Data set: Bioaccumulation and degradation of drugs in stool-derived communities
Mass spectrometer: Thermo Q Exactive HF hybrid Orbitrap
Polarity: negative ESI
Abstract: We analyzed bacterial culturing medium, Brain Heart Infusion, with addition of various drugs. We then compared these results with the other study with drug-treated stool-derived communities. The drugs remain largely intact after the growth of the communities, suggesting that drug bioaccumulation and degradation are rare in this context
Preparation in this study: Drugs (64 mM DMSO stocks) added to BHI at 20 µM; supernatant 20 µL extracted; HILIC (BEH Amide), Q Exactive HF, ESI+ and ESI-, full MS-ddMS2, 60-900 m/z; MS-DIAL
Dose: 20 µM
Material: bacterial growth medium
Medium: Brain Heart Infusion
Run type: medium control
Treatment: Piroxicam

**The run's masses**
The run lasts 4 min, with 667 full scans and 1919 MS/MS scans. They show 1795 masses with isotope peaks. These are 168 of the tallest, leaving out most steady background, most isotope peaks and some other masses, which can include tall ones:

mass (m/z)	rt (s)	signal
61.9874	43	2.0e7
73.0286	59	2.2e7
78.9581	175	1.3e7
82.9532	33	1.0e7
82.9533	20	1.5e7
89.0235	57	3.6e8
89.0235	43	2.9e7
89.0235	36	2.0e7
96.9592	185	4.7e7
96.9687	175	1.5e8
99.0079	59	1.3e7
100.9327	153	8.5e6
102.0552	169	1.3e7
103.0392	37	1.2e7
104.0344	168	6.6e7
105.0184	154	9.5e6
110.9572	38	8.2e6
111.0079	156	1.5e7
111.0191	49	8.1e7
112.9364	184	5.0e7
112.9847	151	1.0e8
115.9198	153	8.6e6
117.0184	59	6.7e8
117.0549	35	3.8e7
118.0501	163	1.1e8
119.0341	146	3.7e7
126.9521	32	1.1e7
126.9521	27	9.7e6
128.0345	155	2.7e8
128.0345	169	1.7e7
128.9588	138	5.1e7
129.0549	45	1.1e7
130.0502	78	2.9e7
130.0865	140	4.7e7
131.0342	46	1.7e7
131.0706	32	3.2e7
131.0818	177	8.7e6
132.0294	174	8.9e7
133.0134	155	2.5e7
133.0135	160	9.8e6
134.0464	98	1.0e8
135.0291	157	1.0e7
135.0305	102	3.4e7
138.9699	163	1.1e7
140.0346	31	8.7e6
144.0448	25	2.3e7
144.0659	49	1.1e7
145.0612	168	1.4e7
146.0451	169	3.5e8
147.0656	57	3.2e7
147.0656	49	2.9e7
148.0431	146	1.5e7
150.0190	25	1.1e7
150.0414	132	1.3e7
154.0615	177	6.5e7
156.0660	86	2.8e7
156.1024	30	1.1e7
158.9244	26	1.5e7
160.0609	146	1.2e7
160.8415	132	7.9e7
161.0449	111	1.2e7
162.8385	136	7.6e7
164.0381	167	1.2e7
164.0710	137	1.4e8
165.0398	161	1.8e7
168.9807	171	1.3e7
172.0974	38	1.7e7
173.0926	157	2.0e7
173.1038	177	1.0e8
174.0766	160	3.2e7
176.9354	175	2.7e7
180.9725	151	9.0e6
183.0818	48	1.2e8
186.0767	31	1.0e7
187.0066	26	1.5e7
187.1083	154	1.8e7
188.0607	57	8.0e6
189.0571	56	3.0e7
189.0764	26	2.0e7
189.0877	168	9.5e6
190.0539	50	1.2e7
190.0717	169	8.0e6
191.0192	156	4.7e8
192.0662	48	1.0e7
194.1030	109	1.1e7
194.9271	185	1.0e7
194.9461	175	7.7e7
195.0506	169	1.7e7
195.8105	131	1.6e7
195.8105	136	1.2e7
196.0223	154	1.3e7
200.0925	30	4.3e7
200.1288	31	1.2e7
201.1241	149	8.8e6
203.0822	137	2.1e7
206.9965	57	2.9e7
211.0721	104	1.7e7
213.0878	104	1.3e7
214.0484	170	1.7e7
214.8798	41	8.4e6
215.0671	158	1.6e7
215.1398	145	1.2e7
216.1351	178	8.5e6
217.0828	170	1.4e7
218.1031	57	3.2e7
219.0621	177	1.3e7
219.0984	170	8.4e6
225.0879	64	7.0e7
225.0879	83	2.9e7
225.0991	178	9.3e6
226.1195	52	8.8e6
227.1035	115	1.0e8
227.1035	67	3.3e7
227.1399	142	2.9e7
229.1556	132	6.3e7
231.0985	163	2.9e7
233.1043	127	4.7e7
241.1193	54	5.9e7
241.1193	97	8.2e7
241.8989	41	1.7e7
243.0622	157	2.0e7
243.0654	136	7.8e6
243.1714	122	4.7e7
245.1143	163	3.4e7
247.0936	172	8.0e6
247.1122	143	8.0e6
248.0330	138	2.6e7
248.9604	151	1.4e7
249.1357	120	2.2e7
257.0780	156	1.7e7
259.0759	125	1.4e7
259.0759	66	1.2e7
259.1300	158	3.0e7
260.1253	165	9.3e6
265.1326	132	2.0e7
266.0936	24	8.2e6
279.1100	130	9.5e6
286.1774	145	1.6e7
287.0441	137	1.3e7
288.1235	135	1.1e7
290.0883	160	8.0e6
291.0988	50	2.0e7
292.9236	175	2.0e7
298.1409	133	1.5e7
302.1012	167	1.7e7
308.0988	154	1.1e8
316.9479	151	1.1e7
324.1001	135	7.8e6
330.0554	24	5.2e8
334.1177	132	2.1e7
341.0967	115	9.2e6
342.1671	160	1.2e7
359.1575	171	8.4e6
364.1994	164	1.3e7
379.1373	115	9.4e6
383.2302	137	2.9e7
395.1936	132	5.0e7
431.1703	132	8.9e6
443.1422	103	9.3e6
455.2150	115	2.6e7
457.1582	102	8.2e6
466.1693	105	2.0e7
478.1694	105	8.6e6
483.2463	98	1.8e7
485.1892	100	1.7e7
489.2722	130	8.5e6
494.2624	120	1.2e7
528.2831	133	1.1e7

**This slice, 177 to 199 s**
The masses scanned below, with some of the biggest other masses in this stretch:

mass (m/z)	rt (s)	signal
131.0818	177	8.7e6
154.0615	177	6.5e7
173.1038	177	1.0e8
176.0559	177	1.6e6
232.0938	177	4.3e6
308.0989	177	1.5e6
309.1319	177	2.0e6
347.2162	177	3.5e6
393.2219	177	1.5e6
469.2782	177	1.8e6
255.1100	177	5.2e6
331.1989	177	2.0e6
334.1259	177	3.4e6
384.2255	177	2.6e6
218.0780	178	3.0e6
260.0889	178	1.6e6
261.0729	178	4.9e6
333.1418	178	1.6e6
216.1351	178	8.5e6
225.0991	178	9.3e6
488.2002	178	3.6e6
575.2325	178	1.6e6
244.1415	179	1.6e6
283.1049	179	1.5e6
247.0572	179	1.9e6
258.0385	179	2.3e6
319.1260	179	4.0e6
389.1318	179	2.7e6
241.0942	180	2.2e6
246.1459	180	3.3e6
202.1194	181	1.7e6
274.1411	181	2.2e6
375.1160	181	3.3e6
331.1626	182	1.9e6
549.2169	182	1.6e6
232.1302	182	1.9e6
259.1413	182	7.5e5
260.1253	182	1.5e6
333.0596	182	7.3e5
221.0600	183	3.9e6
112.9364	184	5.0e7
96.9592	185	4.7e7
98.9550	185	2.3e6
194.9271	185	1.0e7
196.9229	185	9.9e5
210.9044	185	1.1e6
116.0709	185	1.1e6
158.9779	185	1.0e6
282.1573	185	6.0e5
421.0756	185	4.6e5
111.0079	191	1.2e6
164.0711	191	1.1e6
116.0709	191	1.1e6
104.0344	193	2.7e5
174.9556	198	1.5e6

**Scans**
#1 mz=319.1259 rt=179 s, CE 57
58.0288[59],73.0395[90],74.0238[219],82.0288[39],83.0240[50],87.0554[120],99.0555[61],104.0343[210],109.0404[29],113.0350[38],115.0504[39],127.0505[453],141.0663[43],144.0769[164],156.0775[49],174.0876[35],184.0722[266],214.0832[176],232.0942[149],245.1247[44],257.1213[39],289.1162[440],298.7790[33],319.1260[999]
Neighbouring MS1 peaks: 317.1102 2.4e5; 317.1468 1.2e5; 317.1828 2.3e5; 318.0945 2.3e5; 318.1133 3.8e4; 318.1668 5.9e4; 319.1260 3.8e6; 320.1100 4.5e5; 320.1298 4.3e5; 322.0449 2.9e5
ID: Assigned ions: 184.0722 C7H10N3O3-, 127.0505 C5H7N2O2-. Ion C11H19N4O7-, likely [M-H]- of C11H20N4O7; structure open. (p = 0.99). Class: Polypeptides.
Ranked candidates for C11H20N4O7 [M-H]-:
- Ser-Gln-Ser, NC(=O)CCC(NC(=O)C(N)CO)C(=O)NC(CO)C(=O)O 10%
- other 90%

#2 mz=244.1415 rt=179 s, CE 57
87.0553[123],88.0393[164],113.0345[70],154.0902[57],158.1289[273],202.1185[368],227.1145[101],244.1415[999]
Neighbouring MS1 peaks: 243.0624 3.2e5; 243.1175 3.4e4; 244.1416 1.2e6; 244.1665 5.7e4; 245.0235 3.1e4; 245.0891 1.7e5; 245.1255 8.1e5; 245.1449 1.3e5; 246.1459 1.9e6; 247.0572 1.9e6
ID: Assigned ions: 202.1185 C8H16N3O3-, 158.1289 C7H16N3O-. Ion C9H18N5O3-, likely [M-H]- of C9H19N5O3; structure open. (p = 0.99).
Ranked candidates for C9H19N5O3 [M-H]-:
- Arginylalanine, CC(NC(=O)C(N)CCCNC(=N)N)C(=O)O 24%
- alanylarginine, CC(N)C(=O)NC(CCCN=C(N)N)C(=O)O 10%
- other 66%

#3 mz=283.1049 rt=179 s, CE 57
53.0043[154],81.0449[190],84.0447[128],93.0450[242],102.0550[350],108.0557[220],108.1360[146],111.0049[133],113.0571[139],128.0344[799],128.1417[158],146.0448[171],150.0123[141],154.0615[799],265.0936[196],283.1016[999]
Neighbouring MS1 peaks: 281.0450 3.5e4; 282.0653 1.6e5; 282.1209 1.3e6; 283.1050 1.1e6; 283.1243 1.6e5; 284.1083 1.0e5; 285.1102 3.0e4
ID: Fragment formulas: 265.0936 C11H13N4O4-, 154.0615 C6H8N3O2-, 128.0344 C5H6NO3-, 108.0557 C5H6N3-, 102.0550 C4H8NO2-, 93.0450 C5H5N2-. Composition C11H15N4O5-; not identified further. (p = 1.00) Class: Carboxylic acids and derivatives.

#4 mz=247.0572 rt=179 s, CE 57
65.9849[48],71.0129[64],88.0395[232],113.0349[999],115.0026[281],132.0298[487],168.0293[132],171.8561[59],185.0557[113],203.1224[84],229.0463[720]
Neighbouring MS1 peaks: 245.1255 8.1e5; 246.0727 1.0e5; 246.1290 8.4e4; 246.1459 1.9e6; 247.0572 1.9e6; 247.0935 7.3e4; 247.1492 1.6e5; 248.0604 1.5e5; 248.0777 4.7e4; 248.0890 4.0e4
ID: Fragment formulas: 229.0463 C8H9N2O6-, 168.0293 C7H6NO4-, 132.0298 C4H6NO4-, 115.0026 C4H3O4-, 113.0349 C4H5N2O2-, 88.0395 C3H6NO2-. Composition C8H11N2O7-; not identified further. (p = 1.00)

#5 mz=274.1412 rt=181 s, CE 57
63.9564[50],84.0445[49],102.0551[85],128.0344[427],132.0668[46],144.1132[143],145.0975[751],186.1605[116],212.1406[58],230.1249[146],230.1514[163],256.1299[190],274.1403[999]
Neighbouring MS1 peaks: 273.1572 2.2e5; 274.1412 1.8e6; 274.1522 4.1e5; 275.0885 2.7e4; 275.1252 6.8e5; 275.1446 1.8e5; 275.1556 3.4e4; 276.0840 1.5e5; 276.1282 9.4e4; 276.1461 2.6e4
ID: Fragment formulas: 256.1299 C11H18N3O4-, 230.1514 C10H20N3O3-, 186.1605 C9H20N3O-, 145.0975 C6H13N2O2-, 144.1132 C6H14N3O-, 128.0344 C5H6NO3-. Composition C11H20N3O5-; not identified further. (p = 1.00)

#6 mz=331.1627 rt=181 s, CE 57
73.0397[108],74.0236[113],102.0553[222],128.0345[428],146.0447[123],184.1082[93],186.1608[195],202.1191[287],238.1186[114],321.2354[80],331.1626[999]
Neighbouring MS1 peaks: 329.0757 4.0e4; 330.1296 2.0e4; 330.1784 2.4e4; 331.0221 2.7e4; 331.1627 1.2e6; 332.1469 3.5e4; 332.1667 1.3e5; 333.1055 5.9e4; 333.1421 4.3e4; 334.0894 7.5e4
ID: Peaks explained: 202.1191 C8H16N3O3-, 128.0345 C5H6NO3-. Ion C13H23N4O6-, likely [M-H]- of C13H24N4O6; structure open. (p = 0.94).
Ranked candidates for C13H24N4O6 [M-H]-:
- Gly-Lys-Glu, NCCCCC(NC(=O)CN)C(=O)NC(CCC(=O)O)C(=O)O 49%
- other 51%

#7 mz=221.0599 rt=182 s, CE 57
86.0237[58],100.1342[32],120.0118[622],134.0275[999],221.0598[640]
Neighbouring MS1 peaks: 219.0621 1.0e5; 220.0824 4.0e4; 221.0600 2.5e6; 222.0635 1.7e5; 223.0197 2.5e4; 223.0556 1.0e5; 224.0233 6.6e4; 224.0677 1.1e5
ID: Assigned product ions: 134.0275 C4H8NO2S-, 120.0118 C3H6NO2S-, 86.0237 C3H4NO2-. Cystathionine, NC(CCSCC(N)C(=O)O)C(=O)O; C7H14N2O4S, [M-H]-. No standard was run. (p = 0.96).
Ranked candidates for C7H14N2O4S [M-H]-:
- Cystathionine, NC(CCSCC(N)C(=O)O)C(=O)O 96%
- other 4%

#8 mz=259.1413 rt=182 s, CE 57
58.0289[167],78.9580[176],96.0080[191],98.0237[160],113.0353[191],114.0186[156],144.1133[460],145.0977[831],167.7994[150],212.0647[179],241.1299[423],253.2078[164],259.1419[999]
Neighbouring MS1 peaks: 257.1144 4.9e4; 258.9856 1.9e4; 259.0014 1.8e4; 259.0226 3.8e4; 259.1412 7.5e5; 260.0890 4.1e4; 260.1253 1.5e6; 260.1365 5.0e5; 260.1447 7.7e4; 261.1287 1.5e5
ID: Ion C10H19N4O4-, likely [M-H]- of C10H20N4O4; structure open. (p = 0.94).
Ranked candidates for C10H20N4O4 [M-H]-:
- Lys-Asn, NCCCCC(N)C(=O)NC(CC(N)=O)C(=O)O 28%
- Asparaginyl-Lysine, NCCCCC(NC(=O)C(N)CC(N)=O)C(=O)O 15%
- other 57%

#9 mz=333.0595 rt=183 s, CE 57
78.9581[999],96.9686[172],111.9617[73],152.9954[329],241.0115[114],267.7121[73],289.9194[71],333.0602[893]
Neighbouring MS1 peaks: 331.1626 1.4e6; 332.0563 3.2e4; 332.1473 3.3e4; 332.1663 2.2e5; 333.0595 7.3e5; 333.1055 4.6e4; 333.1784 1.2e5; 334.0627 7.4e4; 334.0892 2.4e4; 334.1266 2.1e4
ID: Assigned product ions: 152.9954 C3H6O5P-, 78.9581 O3P-. Ion C9H18O11P-, likely [M-H]- of C9H19O11P; structure open. (p = 0.92).
Ranked candidates for C9H19O11P [M-H]-:
- Glycerylphosphoinositol, O=P(O)(OCC(O)CO)OC1C(O)C(O)C(O)C(O)C1O 49%
- O=P(O)(OCC(O)CO)OC1OC(CO)C(O)C(O)C1O 7%
- O=P(O)(OC(CO)CO)OC1C(O)C(O)C(O)C(O)C1O (in silico) 3%
- other 41%

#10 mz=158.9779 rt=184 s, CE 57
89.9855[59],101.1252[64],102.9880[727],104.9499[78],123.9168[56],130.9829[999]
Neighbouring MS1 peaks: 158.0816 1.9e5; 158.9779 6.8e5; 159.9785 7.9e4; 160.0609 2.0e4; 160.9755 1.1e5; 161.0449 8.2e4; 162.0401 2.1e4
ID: Probably not a sample metabolite as such: magnesium adduct ion, MgC3H3O6-. A better scan would help confirm this. (p = 0.84)

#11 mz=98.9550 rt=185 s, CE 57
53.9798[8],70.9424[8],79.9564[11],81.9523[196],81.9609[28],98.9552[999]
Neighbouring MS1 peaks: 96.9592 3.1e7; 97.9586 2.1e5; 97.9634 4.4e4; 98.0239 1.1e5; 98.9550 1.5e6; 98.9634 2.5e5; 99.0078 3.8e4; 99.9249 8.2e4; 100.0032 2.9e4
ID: Likely inorganic or metal-containing ion. A better scan would help confirm this. (p = 0.78)

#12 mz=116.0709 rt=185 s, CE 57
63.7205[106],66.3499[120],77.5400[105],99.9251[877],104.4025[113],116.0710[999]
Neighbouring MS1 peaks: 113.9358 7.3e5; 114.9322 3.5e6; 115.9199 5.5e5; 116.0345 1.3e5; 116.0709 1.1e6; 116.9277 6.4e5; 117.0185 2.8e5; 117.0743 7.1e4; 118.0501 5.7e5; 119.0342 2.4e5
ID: Ion formula probably C5H10NO2-. A better scan would help confirm this.

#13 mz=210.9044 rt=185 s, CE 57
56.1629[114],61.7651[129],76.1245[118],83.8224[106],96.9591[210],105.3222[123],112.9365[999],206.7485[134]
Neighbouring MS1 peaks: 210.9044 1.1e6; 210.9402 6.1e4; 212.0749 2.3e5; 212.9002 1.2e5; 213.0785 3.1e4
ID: Likely inorganic or metal-containing ion. (p = 0.80)

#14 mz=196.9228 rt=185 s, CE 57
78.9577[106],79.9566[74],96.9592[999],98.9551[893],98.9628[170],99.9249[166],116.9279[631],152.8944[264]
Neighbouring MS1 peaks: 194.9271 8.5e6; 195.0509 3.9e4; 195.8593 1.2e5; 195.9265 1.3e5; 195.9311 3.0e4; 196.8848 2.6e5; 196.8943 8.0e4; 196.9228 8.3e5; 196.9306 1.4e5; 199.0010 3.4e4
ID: Likely inorganic or metal-containing ion. (p = 0.80)

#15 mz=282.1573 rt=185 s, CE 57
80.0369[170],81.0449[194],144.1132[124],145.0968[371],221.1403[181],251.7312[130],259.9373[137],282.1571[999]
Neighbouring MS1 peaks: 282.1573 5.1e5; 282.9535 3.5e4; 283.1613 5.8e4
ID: Ion formula probably C12H20N5O3-. (p = 0.54).
Ranked candidates for C12H21N5O3 [M-H]-:
- Histidinyl-Lysine, NCCCCC(NC(=O)C(N)Cc1c[nH]cn1)C(=O)O 21%
- lysylhistidine, NCCCCC(N)C(=O)NC(Cc1cnc[nH]1)C(=O)O 4%
- other 75%

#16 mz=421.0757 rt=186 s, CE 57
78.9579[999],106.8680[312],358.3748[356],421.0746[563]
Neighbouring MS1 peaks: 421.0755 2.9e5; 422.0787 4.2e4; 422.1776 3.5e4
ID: [M-H]- of C12H23O14P; probably Trehalose-6-Phosphate, O=P(O)(O)OCC1OC(OC2OC(CO)C(O)C(O)C2O)C(O)C(O)C1O or a near isomer. A better scan would help confirm this. (p = 0.77).
Ranked candidates for C12H23O14P [M-H]-:
- Trehalose-6-Phosphate, O=P(O)(O)OCC1OC(OC2OC(CO)C(O)C(O)C2O)C(O)C(O)C1O 29%
- maltose 1-phosphate, O=P(O)(O)OC1OC(CO)C(OC2OC(CO)C(O)C(O)C2O)C(O)C1O 6%
- O=P(O)(O)OC1C(O)C(O)OC(CO)C1OC1OC(CO)C(O)C(O)C1O 6%
- O=P(O)(OC1OC(CO)C(O)C(O)C1O)OC1OC(CO)C(O)C(O)C1O 6%
- O=P(O)(O)OC1C(O)C(CO)OC(OC2OC(CO)C(O)C(O)C2O)C1O 4%
- other 49%

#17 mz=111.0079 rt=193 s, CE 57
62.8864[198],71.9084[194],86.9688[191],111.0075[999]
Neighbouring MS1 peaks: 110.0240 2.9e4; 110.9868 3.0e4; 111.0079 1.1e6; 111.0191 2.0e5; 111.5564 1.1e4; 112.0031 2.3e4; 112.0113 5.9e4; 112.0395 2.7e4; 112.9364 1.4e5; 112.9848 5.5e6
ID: Ion formula probably C5H3O3-.

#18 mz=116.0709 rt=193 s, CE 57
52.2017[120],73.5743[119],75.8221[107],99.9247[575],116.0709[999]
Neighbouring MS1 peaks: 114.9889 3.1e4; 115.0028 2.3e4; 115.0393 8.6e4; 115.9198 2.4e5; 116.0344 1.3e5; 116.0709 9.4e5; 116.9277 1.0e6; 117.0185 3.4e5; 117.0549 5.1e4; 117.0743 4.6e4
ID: Composition C5H10NO2-; not identified further. A better scan would help confirm this.

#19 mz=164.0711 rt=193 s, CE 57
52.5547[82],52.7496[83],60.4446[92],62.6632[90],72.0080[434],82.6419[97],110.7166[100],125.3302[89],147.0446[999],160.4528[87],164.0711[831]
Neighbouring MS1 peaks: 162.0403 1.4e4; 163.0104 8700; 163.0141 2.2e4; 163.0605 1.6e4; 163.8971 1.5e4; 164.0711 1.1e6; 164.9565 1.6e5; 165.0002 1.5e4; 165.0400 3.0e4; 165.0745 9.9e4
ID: Mass differences fit NH3 to 147.0446. Assigned product ions: 147.0446 C9H7O2-, 72.0080 C2H2NO2-. Phenylalanine, NC(Cc1ccccc1)C(=O)O; C9H11NO2, [M-H]-. No standard was run. (p = 0.97).
Ranked candidates for C9H11NO2 [M-H]-:
- Phenylalanine, NC(Cc1ccccc1)C(=O)O 97%
- other 3%

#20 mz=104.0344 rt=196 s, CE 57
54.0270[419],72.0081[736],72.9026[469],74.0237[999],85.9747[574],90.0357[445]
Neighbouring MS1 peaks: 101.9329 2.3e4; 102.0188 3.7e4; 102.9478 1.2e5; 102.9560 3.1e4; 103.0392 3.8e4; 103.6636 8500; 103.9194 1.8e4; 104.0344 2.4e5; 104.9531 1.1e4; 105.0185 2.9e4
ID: Mass differences fit CH2O to 74.0237, CH4O to 72.0081. Composition C3H6NO3-; not identified further. A better scan would help confirm this. Some main peaks are unassigned, so the spectrum may be mixed.

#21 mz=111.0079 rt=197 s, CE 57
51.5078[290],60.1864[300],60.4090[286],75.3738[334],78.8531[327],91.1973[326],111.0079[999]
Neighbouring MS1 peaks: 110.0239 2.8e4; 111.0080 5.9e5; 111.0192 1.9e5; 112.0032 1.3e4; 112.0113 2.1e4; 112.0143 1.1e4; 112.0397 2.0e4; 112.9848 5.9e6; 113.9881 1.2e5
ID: Composition C5H3O3-; not identified further. A better scan would help confirm this. Some main peaks are unassigned, so the spectrum may be mixed.

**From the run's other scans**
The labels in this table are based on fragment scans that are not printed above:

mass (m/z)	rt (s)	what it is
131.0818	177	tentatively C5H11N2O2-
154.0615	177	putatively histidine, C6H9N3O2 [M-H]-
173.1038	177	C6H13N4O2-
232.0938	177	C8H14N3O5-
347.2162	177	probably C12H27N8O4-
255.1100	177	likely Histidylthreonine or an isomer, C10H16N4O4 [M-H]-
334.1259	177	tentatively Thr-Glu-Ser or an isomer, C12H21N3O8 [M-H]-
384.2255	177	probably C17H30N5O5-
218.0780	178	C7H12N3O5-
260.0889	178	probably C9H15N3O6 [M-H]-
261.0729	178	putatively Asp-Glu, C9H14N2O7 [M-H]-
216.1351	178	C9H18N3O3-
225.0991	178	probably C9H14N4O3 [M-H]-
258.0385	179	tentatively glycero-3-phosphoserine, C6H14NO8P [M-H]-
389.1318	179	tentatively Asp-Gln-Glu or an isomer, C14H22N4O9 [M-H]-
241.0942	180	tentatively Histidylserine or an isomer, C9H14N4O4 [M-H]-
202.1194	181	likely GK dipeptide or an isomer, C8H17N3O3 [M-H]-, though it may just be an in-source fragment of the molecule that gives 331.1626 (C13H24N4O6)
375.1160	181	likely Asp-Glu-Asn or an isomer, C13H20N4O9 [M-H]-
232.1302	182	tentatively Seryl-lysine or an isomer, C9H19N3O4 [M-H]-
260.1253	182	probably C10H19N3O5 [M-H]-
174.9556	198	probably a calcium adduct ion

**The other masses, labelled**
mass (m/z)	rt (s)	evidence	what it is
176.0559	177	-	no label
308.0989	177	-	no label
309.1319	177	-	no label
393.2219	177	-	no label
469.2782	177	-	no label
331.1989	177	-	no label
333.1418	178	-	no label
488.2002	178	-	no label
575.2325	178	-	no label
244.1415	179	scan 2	probably C9H19N5O3 [M-H]-
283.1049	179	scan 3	C11H15N4O5-
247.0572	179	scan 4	C8H11N2O7-
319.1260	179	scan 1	probably C11H20N4O7 [M-H]-
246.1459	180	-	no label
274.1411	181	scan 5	C11H20N3O5-
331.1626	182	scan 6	probably C13H24N4O6 [M-H]-
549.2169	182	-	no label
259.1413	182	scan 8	probably C10H20N4O4 [M-H]-
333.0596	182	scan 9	probably C9H19O11P [M-H]-
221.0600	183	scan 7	Cystathionine, C7H14N2O4S [M-H]-
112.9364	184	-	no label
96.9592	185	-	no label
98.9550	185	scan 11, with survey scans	probably an isotope peak of 96.9592
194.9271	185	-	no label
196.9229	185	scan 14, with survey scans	probably an isotope peak of 194.9271
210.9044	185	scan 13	probably an inorganic or metal-containing ion
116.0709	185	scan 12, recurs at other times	tentatively C5H10NO2- (perhaps background, or a peak's tail)
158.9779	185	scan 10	probably a magnesium adduct ion
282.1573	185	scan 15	tentatively C12H20N5O3-
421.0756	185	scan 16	likely Trehalose-6-Phosphate or an isomer, C12H23O14P [M-H]-
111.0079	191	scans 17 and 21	tentatively C5H3O3-
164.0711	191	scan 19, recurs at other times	Phenylalanine, C9H11NO2 [M-H]- (perhaps background, or a peak's tail)
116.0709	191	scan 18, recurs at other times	probably C5H10NO2- (perhaps background, or a peak's tail)
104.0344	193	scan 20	probably C3H6NO3- (the spectrum may be mixed)